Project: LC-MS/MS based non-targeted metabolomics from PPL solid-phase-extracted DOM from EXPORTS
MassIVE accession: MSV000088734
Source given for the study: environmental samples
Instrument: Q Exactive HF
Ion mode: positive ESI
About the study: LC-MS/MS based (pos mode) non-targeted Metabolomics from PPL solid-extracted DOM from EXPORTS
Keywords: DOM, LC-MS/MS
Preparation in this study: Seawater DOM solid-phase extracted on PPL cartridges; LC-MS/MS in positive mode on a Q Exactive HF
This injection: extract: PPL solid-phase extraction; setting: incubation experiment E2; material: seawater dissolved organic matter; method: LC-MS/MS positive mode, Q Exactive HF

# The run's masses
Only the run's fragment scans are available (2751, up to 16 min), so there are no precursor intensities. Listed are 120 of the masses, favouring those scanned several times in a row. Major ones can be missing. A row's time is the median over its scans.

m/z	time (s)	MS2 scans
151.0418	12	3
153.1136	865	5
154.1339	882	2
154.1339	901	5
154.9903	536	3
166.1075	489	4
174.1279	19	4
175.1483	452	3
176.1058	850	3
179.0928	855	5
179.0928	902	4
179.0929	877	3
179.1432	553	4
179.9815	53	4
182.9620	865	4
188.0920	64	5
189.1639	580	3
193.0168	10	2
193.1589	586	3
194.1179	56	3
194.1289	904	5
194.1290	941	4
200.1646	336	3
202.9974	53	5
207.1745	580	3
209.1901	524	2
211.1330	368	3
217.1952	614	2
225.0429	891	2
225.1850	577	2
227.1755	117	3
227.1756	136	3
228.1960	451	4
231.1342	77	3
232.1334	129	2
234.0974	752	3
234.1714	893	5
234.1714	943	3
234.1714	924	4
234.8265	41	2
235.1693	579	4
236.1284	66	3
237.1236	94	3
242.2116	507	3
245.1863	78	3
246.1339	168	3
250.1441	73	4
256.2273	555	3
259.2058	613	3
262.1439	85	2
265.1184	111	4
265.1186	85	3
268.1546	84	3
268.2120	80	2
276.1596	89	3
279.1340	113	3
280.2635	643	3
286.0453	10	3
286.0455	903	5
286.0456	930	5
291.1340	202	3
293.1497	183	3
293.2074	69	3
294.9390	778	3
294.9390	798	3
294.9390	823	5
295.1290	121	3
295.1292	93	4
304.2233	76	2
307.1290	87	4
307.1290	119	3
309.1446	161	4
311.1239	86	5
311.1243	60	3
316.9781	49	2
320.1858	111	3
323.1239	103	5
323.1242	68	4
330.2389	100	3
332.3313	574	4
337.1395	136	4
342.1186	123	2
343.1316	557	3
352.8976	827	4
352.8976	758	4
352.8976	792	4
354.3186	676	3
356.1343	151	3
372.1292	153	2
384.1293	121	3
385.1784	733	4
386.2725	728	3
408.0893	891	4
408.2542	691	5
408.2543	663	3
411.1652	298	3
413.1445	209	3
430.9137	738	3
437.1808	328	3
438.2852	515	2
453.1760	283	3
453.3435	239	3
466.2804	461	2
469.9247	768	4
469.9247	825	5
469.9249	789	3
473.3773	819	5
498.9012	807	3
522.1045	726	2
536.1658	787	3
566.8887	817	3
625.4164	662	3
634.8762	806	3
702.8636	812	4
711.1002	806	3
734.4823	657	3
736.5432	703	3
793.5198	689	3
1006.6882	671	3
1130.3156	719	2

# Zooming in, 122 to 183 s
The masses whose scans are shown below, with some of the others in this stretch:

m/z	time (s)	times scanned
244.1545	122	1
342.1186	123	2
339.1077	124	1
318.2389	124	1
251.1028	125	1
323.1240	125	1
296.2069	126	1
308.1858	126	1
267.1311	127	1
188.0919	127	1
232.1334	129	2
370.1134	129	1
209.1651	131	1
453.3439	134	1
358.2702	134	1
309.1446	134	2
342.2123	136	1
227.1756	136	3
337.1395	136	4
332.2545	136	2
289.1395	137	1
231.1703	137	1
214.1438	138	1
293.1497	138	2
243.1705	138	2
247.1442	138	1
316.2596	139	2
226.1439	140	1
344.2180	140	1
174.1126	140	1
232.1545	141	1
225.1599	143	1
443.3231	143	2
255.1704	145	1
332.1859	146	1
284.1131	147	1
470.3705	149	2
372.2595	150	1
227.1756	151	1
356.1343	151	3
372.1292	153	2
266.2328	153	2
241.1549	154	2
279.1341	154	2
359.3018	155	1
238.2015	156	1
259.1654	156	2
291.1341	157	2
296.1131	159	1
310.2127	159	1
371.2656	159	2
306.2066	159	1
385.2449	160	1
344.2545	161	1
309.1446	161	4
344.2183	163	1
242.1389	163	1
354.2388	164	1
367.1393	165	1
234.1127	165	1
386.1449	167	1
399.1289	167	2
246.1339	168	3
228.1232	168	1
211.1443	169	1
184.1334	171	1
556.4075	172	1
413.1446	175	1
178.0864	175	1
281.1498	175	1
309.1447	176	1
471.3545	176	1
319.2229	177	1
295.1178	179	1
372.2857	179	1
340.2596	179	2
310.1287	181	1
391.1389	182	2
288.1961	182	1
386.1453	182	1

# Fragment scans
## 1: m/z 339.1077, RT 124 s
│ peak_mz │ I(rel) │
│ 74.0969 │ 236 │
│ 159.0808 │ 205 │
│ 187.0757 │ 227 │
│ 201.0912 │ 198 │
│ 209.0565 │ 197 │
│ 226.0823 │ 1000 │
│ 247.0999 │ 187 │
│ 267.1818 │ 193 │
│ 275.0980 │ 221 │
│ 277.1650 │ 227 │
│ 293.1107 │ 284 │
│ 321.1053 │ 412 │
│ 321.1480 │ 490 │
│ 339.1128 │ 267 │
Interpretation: Best ion formula, uncertain: C16H19O8+.

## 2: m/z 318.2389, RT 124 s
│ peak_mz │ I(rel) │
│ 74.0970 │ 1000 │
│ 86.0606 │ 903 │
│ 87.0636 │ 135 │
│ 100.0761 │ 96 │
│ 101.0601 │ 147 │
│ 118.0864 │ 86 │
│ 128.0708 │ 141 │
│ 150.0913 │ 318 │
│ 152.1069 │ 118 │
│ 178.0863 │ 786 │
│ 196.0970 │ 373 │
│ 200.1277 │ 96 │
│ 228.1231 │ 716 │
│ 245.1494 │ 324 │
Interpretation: Best ion formula, uncertain: C15H32N3O4+. (p = 0.54).
Annotated peaks: 74.0970: C4H12N+; 86.0606: C4H8NO+; 100.0761: C5H10NO+; 101.0601: C5H9O2+; 118.0864: C5H12NO2+; 128.0708: C6H10NO2+; 150.0913: C9H12NO+; 152.1069: C9H14NO+

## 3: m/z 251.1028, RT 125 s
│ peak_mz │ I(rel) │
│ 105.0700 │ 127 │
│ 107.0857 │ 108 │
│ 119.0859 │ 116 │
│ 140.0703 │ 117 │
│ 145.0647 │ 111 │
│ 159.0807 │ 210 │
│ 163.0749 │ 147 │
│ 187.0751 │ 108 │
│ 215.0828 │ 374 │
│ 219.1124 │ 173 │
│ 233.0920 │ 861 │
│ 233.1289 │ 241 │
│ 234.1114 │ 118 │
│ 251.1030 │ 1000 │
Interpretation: Ion formula C12H15N2O4+; adduct and structure open. (p = 0.98).
Annotated peaks: 105.0700: C8H9+; 107.0857: C8H11+; 119.0859: C9H11+; 140.0703: C7H10NO2+; 145.0647: C10H9O+; 159.0807: C11H11O+ loss of CH4N2O3; 215.0828: C12H11N2O2+ loss of 2 H2O; 233.0920: C12H13N2O3+ loss of H2O; 251.1030: C12H15N2O4+ (precursor)

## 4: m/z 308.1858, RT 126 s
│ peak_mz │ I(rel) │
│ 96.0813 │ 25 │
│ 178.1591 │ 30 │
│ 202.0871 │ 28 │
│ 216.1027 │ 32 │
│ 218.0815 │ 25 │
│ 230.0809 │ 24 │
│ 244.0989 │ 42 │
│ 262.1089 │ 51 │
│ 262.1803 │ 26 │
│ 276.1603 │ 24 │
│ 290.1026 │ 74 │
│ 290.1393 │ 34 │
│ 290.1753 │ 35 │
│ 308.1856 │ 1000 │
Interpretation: C17H26NO4+; most likely C17H25NO4 as [M+H]+. No structure assigned.

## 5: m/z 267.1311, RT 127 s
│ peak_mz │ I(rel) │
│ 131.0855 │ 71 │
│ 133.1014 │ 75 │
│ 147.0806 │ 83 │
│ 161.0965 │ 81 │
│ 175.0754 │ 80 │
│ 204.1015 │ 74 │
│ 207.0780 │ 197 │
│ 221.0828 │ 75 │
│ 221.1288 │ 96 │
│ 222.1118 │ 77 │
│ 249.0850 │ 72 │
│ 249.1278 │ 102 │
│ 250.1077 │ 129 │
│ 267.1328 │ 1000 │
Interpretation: Ion formula C11H20N2NaO4+; adduct and structure open. Another ion of the same compound would help confirm this. (p = 0.95).
Annotated peaks: 131.0855: C10H11+; 133.1014: C10H13+; 147.0806: C10H11O+; 175.0754: C11H11O2+; 222.1118: C10H17NNaO3+ loss of CH3NO; 267.1328: C11H20N2NaO4+ (precursor)

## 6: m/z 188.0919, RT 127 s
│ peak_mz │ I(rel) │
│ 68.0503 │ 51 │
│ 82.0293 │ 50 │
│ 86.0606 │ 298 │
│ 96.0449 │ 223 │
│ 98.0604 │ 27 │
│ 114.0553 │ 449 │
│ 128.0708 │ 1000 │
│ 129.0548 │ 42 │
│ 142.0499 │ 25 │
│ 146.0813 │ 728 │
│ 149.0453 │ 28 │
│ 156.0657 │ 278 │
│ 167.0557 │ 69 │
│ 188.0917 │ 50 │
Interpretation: C8H14NO4+; most likely C8H13NO4 as [M+H]+. No structure assigned. (p = 0.89).
Structure candidates for C8H13NO4 [M+H]+, most likely first: methyl (2S,4R)-1-acetyl-4-hydroxypyrrolidine-2-carboxylate, COC(=O)C1CC(O)CN1C(C)=O: 0.09; methyl (Z)-2-acetamido-4-methoxybut-2-enoate, COCC=C(NC(C)=O)C(=O)OC: 0.06; something else: 0.85
Annotated peaks: 68.0503: C4H6N+; 82.0293: C4H4NO+; 86.0606: C4H8NO+; 96.0449: C5H6NO+ loss of C3H8O3; 114.0553: C5H8NO2+ loss of C3H6O2; 128.0708: C6H10NO2+ loss of C2H4O2; 129.0548: C6H9O3+ loss of C2H5NO; 146.0813: C6H12NO3+ loss of C2H2O; 156.0657: C7H10NO3+ loss of CH4O; 188.0917: C8H14NO4+ (precursor)

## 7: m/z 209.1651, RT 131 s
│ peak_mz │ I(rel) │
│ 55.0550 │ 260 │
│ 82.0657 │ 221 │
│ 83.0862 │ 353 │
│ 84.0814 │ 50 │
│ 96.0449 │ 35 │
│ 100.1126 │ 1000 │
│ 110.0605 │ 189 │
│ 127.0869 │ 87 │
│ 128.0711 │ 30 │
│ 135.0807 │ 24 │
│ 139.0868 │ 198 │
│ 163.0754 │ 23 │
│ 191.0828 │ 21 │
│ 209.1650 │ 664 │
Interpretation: Ion formula C12H21N2O+; adduct and structure open. (p = 1.00).
Annotated peaks: 55.0550: C4H7+; 82.0657: C5H8N+; 83.0862: C6H11+; 84.0814: C5H10N+; 100.1126: C6H14N+; 110.0605: C6H8NO+ loss of C6H13N; 127.0869: C6H11N2O+ loss of C6H10; 139.0868: C7H11N2O+ loss of C5H10; 209.1650: C12H21N2O+ (precursor)

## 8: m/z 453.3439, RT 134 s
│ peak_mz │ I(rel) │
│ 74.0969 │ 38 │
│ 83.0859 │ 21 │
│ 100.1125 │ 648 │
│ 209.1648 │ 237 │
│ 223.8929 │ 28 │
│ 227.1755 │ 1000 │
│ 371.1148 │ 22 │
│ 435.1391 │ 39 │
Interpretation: Ion formula C24H45N4O4+; adduct and structure open. (p = 0.91).
Annotated peaks: 100.1125: C6H14N+; 209.1648: C12H21N2O+; 227.1755: C12H23N2O2+

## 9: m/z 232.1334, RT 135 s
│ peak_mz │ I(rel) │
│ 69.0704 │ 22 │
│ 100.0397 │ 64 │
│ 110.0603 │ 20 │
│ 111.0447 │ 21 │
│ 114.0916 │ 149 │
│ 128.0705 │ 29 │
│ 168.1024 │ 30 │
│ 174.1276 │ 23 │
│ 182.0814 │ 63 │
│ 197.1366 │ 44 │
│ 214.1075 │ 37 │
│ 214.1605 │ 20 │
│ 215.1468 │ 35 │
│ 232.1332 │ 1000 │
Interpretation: C14H18NO2+; most likely C14H17NO2 as [M+H]+. No structure assigned. (p = 0.82).
Annotated peaks: 69.0704: C5H9+; 100.0397: C4H6NO2+; 110.0603: C6H8NO+; 111.0447: C6H7O2+; 114.0916: C6H12NO+; 128.0705: C6H10NO2+; 168.1024: C9H14NO2+ loss of C5H4; 174.1276: C12H16N+ loss of C2H2O2; 232.1332: C14H18NO2+ (precursor)

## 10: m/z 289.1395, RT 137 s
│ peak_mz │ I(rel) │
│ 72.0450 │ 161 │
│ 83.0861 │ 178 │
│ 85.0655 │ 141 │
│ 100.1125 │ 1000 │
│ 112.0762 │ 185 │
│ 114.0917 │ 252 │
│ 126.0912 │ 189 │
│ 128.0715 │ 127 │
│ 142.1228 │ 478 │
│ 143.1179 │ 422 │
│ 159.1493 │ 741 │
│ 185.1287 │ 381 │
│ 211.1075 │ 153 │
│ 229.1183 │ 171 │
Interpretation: C12H21N2O6+; most likely C12H20N2O6 as [M+H]+. No structure assigned. (p = 0.79). Likely class: Carboxylic acids and derivatives.
Annotated peaks: 72.0450: C3H6NO+; 83.0861: C6H11+; 85.0655: C5H9O+; 100.1125: C6H14N+; 112.0762: C6H10NO+; 114.0917: C6H12NO+; 126.0912: C7H12NO+; 128.0715: C6H10NO2+; 142.1228: C8H16NO+; 143.1179: C7H15N2O+; 159.1493: C8H19N2O+; 185.1287: C9H17N2O2+; 211.1075: C10H15N2O3+ loss of C2H6O3; 229.1183: C10H17N2O4+ loss of C2H4O2

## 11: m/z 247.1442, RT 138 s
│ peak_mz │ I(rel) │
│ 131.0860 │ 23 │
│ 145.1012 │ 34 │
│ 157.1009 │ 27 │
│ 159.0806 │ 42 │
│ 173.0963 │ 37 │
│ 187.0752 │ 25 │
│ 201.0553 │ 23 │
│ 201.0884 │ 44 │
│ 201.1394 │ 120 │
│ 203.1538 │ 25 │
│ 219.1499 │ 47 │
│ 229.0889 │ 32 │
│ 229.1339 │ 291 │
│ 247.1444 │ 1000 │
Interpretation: Ion formula C14H19N2O2+; adduct and structure open. (p = 0.98).
Annotated peaks: 131.0860: C10H11+; 145.1012: C11H13+; 157.1009: C12H13+ loss of C2H6N2O2; 159.0806: C11H11O+ loss of C3H8N2O; 173.0963: C12H13O+ loss of C2H6N2O; 187.0752: C12H11O2+ loss of C2H8N2; 201.1394: C13H17N2+ loss of CH2O2; 219.1499: C13H19N2O+ loss of CO; 229.1339: C14H17N2O+ loss of H2O; 247.1444: C14H19N2O2+ (precursor)

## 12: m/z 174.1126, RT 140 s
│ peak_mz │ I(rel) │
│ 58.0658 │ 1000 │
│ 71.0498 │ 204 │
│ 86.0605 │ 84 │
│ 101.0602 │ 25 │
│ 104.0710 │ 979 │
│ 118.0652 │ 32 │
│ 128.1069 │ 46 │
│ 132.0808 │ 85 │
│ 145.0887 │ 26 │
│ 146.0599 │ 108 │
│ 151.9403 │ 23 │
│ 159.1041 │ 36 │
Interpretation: C8H16NO3+; most likely C8H15NO3 as [M+H]+. No structure assigned. (p = 0.99). Likely class: Carboxylic acids and derivatives.
Annotated peaks: 58.0658: C3H8N+; 71.0498: C4H7O+; 86.0605: C4H8NO+ loss of C4H8O2; 104.0710: C4H10NO2+ loss of C4H6O; 128.1069: C7H14NO+ loss of CH2O2

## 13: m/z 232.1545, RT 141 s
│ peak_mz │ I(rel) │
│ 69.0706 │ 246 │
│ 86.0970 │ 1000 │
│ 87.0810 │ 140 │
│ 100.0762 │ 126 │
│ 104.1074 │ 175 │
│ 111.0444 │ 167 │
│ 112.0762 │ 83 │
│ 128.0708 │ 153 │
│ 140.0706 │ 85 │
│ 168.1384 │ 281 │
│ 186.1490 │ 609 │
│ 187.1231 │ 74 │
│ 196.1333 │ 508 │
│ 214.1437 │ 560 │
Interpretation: Ion formula C11H22NO4+; adduct and structure open. (p = 1.00).
Annotated peaks: 69.0706: C5H9+; 86.0970: C5H12N+; 87.0810: C5H11O+; 100.0762: C5H10NO+; 104.1074: C5H14NO+; 111.0444: C6H7O2+; 112.0762: C6H10NO+; 128.0708: C6H10NO2+; 168.1384: C10H18NO+ loss of CH2O2 + H2O; 186.1490: C10H20NO2+ loss of CH2O2; 196.1333: C11H18NO2+ loss of 2 H2O; 214.1437: C11H20NO3+ loss of H2O

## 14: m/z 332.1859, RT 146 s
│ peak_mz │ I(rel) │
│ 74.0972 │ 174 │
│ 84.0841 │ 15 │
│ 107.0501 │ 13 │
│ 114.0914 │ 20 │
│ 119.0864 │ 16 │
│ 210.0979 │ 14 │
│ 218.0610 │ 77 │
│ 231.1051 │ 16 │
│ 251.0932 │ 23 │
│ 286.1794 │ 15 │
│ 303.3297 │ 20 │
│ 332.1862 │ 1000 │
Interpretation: Best ion formula, uncertain: C19H26NO4+. (p = 0.87).
Annotated peaks: 74.0972: C4H12N+; 107.0501: C7H7O+; 114.0914: C6H12NO+; 119.0864: C9H11+; 332.1862: C19H26NO4+ (precursor)

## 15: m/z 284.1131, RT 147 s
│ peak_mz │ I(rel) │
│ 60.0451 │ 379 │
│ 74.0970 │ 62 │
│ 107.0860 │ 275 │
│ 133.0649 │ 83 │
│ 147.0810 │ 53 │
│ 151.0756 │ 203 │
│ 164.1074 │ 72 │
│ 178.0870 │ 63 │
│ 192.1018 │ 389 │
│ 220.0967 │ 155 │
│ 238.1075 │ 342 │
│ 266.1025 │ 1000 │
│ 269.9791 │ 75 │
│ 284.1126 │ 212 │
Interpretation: C13H18NO6+; most likely C13H17NO6 as [M+H]+. No structure assigned. (p = 0.92).
Annotated peaks: 60.0451: C2H6NO+; 74.0970: C4H12N+; 107.0860: C8H11+; 133.0649: C9H9O+; 147.0810: C10H11O+; 151.0756: C9H11O2+; 164.1074: C10H14NO+; 178.0870: C10H12NO2+; 192.1018: C11H14NO2+ loss of C2H4O4; 220.0967: C12H14NO3+ loss of CH2O2 + H2O; 238.1075: C12H16NO4+ loss of CH2O2; 266.1025: C13H16NO5+ loss of H2O; 284.1126: C13H18NO6+ (precursor)

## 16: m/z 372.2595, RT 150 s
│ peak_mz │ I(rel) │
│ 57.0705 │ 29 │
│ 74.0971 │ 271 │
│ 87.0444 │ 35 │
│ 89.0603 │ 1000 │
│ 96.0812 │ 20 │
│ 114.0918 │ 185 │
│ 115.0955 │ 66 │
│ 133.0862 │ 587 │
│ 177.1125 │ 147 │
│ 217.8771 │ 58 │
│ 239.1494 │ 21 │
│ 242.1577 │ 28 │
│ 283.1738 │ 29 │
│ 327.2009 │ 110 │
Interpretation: Ion formula C16H38NO8+; adduct and structure open. (p = 0.99). Likely class: Organooxygen compounds.
Annotated peaks: 89.0603: C4H9O2+; 133.0862: C6H13O3+; 177.1125: C8H17O4+

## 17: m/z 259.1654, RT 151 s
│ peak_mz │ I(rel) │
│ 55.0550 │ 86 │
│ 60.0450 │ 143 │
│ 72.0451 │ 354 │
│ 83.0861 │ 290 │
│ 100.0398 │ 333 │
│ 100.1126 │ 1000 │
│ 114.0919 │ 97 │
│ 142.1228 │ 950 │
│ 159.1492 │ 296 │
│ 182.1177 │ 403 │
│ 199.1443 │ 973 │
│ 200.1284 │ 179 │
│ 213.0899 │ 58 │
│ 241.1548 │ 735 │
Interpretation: C12H23N2O4+; most likely C12H22N2O4 as [M+H]+. No structure assigned. (p = 0.97).
Structure candidates for C12H22N2O4 [M+H]+, most likely first: CC(=O)NCCCCCCNC(=O)CCC(=O)O (in silico): 0.17; something else: 0.83
Annotated peaks: 55.0550: C4H7+; 60.0450: C2H6NO+; 72.0451: C3H6NO+; 83.0861: C6H11+; 100.0398: C4H6NO2+; 100.1126: C6H14N+; 114.0919: C6H12NO+; 142.1228: C8H16NO+; 159.1492: C8H19N2O+; 182.1177: C10H16NO2+ loss of C2H7NO2; 199.1443: C10H19N2O2+ loss of C2H4O2; 200.1284: C10H18NO3+ loss of C2H5NO; 241.1548: C12H21N2O3+ loss of H2O

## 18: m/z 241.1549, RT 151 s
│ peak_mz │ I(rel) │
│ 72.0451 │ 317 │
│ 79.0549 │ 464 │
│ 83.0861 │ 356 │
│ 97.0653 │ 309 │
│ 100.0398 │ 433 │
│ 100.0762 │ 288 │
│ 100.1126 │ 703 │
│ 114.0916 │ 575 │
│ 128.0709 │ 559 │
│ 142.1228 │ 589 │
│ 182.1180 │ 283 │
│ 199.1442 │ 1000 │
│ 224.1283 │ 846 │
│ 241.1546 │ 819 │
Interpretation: Comes out with scan 17, and together they fit one molecule, C12H22N2O4, as [M+H]+ there and [M+H-H2O]+ here. That would make the ion C12H21N2O3+.
Annotated peaks: 72.0451: C3H6NO+; 79.0549: C6H7+; 83.0861: C6H11+; 97.0653: C6H9O+; 100.0398: C4H6NO2+; 100.0762: C5H10NO+; 100.1126: C6H14N+; 114.0916: C6H12NO+; 128.0709: C6H10NO2+; 142.1228: C8H16NO+ loss of C4H5NO2; 182.1180: C10H16NO2+ loss of C2H5NO; 199.1442: C10H19N2O2+ loss of C2H2O; 224.1283: C12H18NO3+ loss of NH3; 241.1546: C12H21N2O3+ (precursor)

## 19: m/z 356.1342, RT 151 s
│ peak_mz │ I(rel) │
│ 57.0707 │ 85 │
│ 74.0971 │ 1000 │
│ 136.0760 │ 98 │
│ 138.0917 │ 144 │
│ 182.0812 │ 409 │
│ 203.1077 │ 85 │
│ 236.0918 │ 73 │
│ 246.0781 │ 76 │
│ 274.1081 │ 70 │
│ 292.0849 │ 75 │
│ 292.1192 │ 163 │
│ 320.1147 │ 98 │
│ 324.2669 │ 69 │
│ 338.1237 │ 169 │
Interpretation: Ion formula C16H22NO8+; adduct and structure open. (p = 0.98).
Annotated peaks: 57.0707: C4H9+; 74.0971: C4H12N+; 136.0760: C8H10NO+; 138.0917: C8H12NO+; 182.0812: C9H12NO3+; 203.1077: C13H15O2+; 236.0918: C12H14NO4+; 274.1081: C15H16NO4+; 292.1192: C15H18NO5+ loss of CH2O2 + H2O; 320.1147: C16H18NO6+ loss of 2 H2O; 338.1237: C16H20NO7+ loss of H2O

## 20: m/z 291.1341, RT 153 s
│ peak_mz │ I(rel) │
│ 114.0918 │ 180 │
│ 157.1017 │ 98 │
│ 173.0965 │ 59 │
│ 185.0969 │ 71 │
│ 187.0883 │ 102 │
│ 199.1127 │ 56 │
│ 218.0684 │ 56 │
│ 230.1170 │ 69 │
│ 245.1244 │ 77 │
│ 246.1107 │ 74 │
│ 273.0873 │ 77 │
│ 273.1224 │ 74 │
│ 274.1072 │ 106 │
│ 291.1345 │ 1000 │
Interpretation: Ion formula C15H19N2O4+; adduct and structure open. (p = 0.97).
Annotated peaks: 114.0918: C6H12NO+; 157.1017: C12H13+; 173.0965: C12H13O+; 185.0969: C13H13O+; 199.1127: C14H15O+ loss of CH4N2O3; 218.0684: C11H10N2O3+•; 291.1345: C15H19N2O4+ (precursor)

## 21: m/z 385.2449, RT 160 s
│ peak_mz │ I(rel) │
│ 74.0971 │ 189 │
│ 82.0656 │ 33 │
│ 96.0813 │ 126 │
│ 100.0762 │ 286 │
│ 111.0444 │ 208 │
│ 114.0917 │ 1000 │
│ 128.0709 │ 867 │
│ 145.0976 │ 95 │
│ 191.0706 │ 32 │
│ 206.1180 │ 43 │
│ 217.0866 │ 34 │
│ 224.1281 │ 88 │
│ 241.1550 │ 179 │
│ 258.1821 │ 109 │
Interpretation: C18H33N4O5+; most likely C18H32N4O5 as [M+H]+. No structure assigned. (p = 0.87).
Annotated peaks: 74.0971: C4H12N+; 96.0813: C6H10N+; 100.0762: C5H10NO+; 111.0444: C6H7O2+; 114.0917: C6H12NO+; 128.0709: C6H10NO2+; 145.0976: C6H13N2O2+; 206.1180: C12H16NO2+; 224.1281: C12H18NO3+; 241.1550: C12H21N2O3+; 258.1821: C12H24N3O3+

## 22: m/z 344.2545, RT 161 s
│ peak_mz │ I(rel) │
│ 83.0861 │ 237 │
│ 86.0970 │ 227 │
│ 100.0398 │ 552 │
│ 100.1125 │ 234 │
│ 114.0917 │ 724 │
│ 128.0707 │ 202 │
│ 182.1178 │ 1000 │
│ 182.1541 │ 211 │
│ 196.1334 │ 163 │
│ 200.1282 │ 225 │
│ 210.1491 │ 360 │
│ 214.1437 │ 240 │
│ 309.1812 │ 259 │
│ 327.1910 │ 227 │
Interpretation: Best ion formula, uncertain: C17H34N3O4+. (p = 0.79).
Annotated peaks: 83.0861: C6H11+; 86.0970: C5H12N+; 100.0398: C4H6NO2+; 100.1125: C6H14N+; 114.0917: C6H12NO+; 128.0707: C6H10NO2+; 182.1178: C10H16NO2+; 182.1541: C11H20NO+; 196.1334: C11H18NO2+; 200.1282: C10H18NO3+; 210.1491: C12H20NO2+; 214.1437: C11H20NO3+

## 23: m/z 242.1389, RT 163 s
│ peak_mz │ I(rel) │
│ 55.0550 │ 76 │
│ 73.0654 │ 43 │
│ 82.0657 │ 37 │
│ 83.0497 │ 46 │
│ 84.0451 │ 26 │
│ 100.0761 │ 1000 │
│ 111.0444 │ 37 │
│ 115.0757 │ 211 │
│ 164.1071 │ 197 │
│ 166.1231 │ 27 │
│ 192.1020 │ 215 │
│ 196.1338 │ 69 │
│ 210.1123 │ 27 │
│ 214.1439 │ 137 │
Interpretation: Ion formula C12H20NO4+; adduct and structure open. (p = 1.00).
Annotated peaks: 55.0550: C4H7+; 73.0654: C4H9O+; 83.0497: C5H7O+; 100.0761: C5H10NO+; 115.0757: C6H11O2+; 164.1071: C10H14NO+ loss of C2H6O3; 192.1020: C11H14NO2+; 196.1338: C11H18NO2+ loss of CH2O2; 214.1439: C11H20NO3+ loss of CO

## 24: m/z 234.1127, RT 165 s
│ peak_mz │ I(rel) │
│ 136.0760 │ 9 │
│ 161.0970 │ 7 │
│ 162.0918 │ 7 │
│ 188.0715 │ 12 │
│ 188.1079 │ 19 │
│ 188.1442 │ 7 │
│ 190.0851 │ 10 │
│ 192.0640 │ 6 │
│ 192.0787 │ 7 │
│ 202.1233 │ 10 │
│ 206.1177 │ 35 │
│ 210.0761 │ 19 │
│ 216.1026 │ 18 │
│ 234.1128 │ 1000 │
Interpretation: Ion formula C13H16NO3+; adduct and structure open. (p = 0.99).
Annotated peaks: 136.0760: C8H10NO+ loss of C5H6O2; 161.0970: C11H13O+ loss of C2H3NO2; 162.0918: C10H12NO+ loss of C3H4O2; 188.0715: C11H10NO2+ loss of C2H6O; 188.1079: C12H14NO+ loss of CH2O2; 192.0787: C11H12O3+•; 206.1177: C12H16NO2+ loss of CO; 216.1026: C13H14NO2+ loss of H2O; 234.1128: C13H16NO3+ (precursor)

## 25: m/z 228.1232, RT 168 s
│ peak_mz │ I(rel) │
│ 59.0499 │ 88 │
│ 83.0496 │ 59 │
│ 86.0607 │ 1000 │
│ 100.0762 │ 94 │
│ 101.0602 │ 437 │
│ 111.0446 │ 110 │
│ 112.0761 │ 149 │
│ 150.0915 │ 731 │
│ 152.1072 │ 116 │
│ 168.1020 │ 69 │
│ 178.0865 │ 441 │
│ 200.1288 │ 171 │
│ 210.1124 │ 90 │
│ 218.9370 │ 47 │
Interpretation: Ion formula C11H18NO4+; adduct and structure open. (p = 1.00).
Annotated peaks: 59.0499: C3H7O+; 83.0496: C5H7O+; 86.0607: C4H8NO+; 100.0762: C5H10NO+; 101.0602: C5H9O2+; 111.0446: C6H7O2+; 112.0761: C6H10NO+; 150.0915: C9H12NO+ loss of C2H6O3; 152.1072: C9H14NO+ loss of C2H4O3; 168.1020: C9H14NO2+ loss of C2H4O2; 178.0865: C10H12NO2+; 200.1288: C10H18NO3+ loss of CO; 210.1124: C11H16NO3+ loss of H2O

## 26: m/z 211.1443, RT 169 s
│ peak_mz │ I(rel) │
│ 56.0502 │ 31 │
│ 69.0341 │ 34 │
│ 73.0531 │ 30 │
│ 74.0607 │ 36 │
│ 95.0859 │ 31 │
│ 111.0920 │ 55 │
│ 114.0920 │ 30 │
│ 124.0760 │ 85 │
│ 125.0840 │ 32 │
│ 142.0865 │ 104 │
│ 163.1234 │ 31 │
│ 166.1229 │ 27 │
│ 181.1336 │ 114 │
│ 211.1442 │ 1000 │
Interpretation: Best ion formula, uncertain: C11H19N2O2+. (p = 0.82).
Annotated peaks: 56.0502: C3H6N+; 69.0341: C4H5O+; 74.0607: C3H8NO+; 95.0859: C7H11+; 111.0920: C6H11N2+; 114.0920: C6H12NO+ loss of C5H7NO; 124.0760: C7H10NO+ loss of C4H9NO; 142.0865: C7H12NO2+ loss of C4H7N; 163.1234: C10H15N2+ loss of CH4O2; 166.1229: C10H16NO+ loss of CH3NO; 181.1336: C10H17N2O+ loss of CH2O; 211.1442: C11H19N2O2+ (precursor)

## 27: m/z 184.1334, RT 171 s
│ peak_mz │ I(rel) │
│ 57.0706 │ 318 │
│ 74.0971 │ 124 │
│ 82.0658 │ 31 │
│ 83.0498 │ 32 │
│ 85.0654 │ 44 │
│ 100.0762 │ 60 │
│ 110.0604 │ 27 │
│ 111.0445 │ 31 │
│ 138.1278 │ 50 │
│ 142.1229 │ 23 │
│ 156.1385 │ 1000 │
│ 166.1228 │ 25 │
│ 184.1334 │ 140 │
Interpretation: Ion formula C10H18NO2+; adduct and structure open. (p = 1.00).
Annotated peaks: 57.0706: C4H9+; 74.0971: C4H12N+; 85.0654: C5H9O+ loss of C5H9NO; 100.0762: C5H10NO+ loss of C5H8O; 138.1278: C9H16N+ loss of CH2O2; 156.1385: C9H18NO+ loss of CO; 184.1334: C10H18NO2+ (precursor)

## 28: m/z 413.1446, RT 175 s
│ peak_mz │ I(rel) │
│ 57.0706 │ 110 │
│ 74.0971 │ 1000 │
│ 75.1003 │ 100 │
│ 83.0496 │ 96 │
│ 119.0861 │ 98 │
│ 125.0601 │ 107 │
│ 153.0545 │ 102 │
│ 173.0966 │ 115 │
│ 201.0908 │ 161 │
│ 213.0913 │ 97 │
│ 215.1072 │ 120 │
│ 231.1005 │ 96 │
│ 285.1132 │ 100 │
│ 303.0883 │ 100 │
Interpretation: Best ion formula, uncertain: C19H25O10+. Some main peaks are unassigned, so the spectrum may be mixed.

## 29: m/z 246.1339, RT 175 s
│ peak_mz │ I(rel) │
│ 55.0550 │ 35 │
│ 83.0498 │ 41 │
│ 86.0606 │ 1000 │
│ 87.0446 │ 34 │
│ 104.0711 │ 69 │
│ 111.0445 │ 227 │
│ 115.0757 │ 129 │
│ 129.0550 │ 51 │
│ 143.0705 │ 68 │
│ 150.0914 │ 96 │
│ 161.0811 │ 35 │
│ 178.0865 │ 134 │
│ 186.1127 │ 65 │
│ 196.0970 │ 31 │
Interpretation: C11H20NO5+; most likely C11H19NO5 as [M+H]+. No structure assigned. (p = 0.99). Likely class: Carboxylic acids and derivatives.
Structure candidates for C11H19NO5 [M+H]+, most likely first: O=C(O)CCCCCC(=O)NCCCC(=O)O (in silico): 0.20; something else: 0.80
Annotated peaks: 83.0498: C5H7O+; 86.0606: C4H8NO+; 104.0711: C4H10NO2+; 111.0445: C6H7O2+; 115.0757: C6H11O2+; 129.0550: C6H9O3+; 143.0705: C7H11O3+; 150.0914: C9H12NO+; 178.0865: C10H12NO2+; 186.1127: C9H16NO3+ loss of C2H4O2

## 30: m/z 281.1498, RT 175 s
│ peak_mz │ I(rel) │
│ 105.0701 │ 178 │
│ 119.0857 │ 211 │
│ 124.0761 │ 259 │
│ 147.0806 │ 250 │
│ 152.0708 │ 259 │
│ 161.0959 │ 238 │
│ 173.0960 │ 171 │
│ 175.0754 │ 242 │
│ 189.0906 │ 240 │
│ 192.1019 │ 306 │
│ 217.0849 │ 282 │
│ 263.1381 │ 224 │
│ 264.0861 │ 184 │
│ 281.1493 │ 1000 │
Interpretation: Best ion formula, uncertain: C14H21N2O4+. A better scan would help confirm this. (p = 0.90).
Annotated peaks: 105.0701: C8H9+; 119.0857: C9H11+; 124.0761: C7H10NO+; 147.0806: C10H11O+; 152.0708: C8H10NO2+; 161.0959: C11H13O+; 173.0960: C12H13O+; 175.0754: C11H11O2+; 192.1019: C11H14NO2+ loss of C3H7NO2; 281.1493: C14H21N2O4+ (precursor)

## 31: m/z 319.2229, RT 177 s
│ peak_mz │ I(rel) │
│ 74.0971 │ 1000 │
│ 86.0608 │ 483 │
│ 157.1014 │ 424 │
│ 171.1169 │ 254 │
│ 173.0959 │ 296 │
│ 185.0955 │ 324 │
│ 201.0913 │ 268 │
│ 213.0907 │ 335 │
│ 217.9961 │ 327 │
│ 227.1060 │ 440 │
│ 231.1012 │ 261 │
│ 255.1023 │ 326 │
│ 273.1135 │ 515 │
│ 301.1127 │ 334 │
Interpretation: Fragments with one fitting formula: 86.0608 C4H8NO+, 74.0971 C4H12N+. Formula: undetermined. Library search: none.

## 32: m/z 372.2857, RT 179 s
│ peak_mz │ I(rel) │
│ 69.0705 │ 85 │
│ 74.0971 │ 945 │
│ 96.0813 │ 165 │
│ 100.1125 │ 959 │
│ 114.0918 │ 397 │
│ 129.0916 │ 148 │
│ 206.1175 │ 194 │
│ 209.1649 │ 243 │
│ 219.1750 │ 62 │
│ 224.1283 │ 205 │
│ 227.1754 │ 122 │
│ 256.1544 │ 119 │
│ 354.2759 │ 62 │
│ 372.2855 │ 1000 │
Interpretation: C19H38N3O4+; most likely C19H37N3O4 as [M+H]+. No structure assigned. (p = 0.94).
Annotated peaks: 69.0705: C5H9+; 74.0971: C4H12N+; 96.0813: C6H10N+; 100.1125: C6H14N+; 114.0918: C6H12NO+; 129.0916: C7H13O2+; 209.1649: C12H21N2O+; 227.1754: C12H23N2O2+; 256.1544: C13H22NO4+; 354.2759: C19H36N3O3+ loss of H2O; 372.2855: C19H38N3O4+ (precursor)

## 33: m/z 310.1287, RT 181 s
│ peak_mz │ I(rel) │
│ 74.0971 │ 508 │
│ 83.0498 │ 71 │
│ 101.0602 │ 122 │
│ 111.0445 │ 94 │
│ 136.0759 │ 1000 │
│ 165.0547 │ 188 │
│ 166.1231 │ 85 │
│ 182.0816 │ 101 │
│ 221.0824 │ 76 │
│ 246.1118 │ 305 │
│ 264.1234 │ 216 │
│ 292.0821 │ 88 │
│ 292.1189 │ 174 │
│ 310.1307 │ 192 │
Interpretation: C15H20NO6+; most likely C15H19NO6 as [M+H]+. No structure assigned. (p = 0.97). Likely class: Carboxylic acids and derivatives.
Structure candidates for C15H19NO6 [M+H]+, most likely first: O=C(O)CCCCC(=O)NC(Cc1ccc(O)cc1)C(=O)O (in silico): 0.13; something else: 0.87
Annotated peaks: 74.0971: C4H12N+; 83.0498: C5H7O+; 101.0602: C5H9O2+; 111.0445: C6H7O2+; 136.0759: C8H10NO+; 165.0547: C9H9O3+; 166.1231: C10H16NO+; 182.0816: C9H12NO3+; 221.0824: C12H13O4+ loss of C3H7NO2; 264.1234: C14H18NO4+ loss of CH2O2; 292.1189: C15H18NO5+ loss of H2O; 310.1307: C15H20NO6+ (precursor)

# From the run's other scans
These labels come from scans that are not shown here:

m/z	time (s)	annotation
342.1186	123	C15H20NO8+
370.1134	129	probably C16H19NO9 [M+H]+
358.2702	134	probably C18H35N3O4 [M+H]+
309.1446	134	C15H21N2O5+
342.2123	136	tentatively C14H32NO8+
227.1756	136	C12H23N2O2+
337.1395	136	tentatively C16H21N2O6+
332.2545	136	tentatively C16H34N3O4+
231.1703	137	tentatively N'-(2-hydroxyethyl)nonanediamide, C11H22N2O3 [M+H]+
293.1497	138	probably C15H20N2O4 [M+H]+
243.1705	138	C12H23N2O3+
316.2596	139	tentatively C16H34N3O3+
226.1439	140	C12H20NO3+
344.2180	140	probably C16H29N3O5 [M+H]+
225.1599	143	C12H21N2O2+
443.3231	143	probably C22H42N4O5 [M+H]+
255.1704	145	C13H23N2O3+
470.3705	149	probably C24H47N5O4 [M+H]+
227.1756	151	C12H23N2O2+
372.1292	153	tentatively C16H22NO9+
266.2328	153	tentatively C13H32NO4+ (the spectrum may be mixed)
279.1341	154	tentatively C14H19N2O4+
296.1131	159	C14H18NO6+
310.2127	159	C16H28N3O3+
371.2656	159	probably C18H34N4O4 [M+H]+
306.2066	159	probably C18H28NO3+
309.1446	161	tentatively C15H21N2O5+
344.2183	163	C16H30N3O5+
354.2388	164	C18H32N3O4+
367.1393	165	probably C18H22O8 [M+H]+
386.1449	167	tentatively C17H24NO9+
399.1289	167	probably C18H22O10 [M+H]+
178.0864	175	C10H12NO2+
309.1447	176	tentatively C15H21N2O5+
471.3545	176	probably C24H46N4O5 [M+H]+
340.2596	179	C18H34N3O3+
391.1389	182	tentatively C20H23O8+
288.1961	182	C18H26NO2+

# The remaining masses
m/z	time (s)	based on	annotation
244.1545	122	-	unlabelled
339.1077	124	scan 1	tentatively C16H19O8+
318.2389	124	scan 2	tentatively C15H32N3O4+
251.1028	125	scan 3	C12H15N2O4+
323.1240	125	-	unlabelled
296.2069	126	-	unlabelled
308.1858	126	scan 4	probably C17H25NO4 [M+H]+
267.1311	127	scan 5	probably C11H20N2NaO4+
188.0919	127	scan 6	probably C8H13NO4 [M+H]+
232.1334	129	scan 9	probably C14H17NO2 [M+H]+
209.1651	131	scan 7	C12H21N2O+
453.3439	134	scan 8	C24H45N4O4+
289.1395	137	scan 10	probably C12H20N2O6 [M+H]+
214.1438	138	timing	probably [M+H-NH3]+ of the molecule that gives 231.1703 (tentatively N'-(2-hydroxyethyl)nonanediamide)
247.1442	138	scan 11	C14H19N2O2+
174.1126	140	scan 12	probably C8H15NO3 [M+H]+
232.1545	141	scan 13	C11H22NO4+
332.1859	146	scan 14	tentatively C19H26NO4+
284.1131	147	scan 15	probably C13H17NO6 [M+H]+
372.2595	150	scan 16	C16H38NO8+, in a PEG-type series, so probably a contaminant
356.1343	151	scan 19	C16H22NO8+
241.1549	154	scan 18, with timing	probably [M+H-H2O]+ of the molecule that gives 259.1654 (C12H22N2O4)
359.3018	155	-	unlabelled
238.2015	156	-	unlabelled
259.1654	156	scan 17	probably C12H22N2O4 [M+H]+
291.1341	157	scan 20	C15H19N2O4+
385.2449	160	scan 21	probably C18H32N4O5 [M+H]+
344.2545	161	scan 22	tentatively C17H34N3O4+
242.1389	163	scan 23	C12H20NO4+
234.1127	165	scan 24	C13H16NO3+
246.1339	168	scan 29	probably C11H19NO5 [M+H]+
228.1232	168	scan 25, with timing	probably [M+H-H2O]+ of the molecule that gives 246.1339 (C11H19NO5)
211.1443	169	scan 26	tentatively C11H19N2O2+
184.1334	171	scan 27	C10H18NO2+
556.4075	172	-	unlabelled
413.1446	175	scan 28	tentatively C19H25O10+ (the spectrum may be mixed)
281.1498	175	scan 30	tentatively C14H21N2O4+
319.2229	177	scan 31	unlabelled
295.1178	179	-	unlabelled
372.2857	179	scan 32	probably C19H37N3O4 [M+H]+
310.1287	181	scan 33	probably C15H19NO6 [M+H]+
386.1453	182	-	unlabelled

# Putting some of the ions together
- At 137 s, 2 masses probably come from one molecule, tentatively N'-(2-hydroxyethyl)nonanediamide (C11H22N2O3): 231.1703 [M+H]+ and 214.1438 [M+H-NH3]+.
- At 156 s, 2 masses probably come from one molecule, C12H22N2O4: 259.1654 [M+H]+ and 241.1549 [M+H-H2O]+.
- At 168 s, 2 masses probably come from one molecule, C11H19NO5: 246.1339 [M+H]+ and 228.1232 [M+H-H2O]+.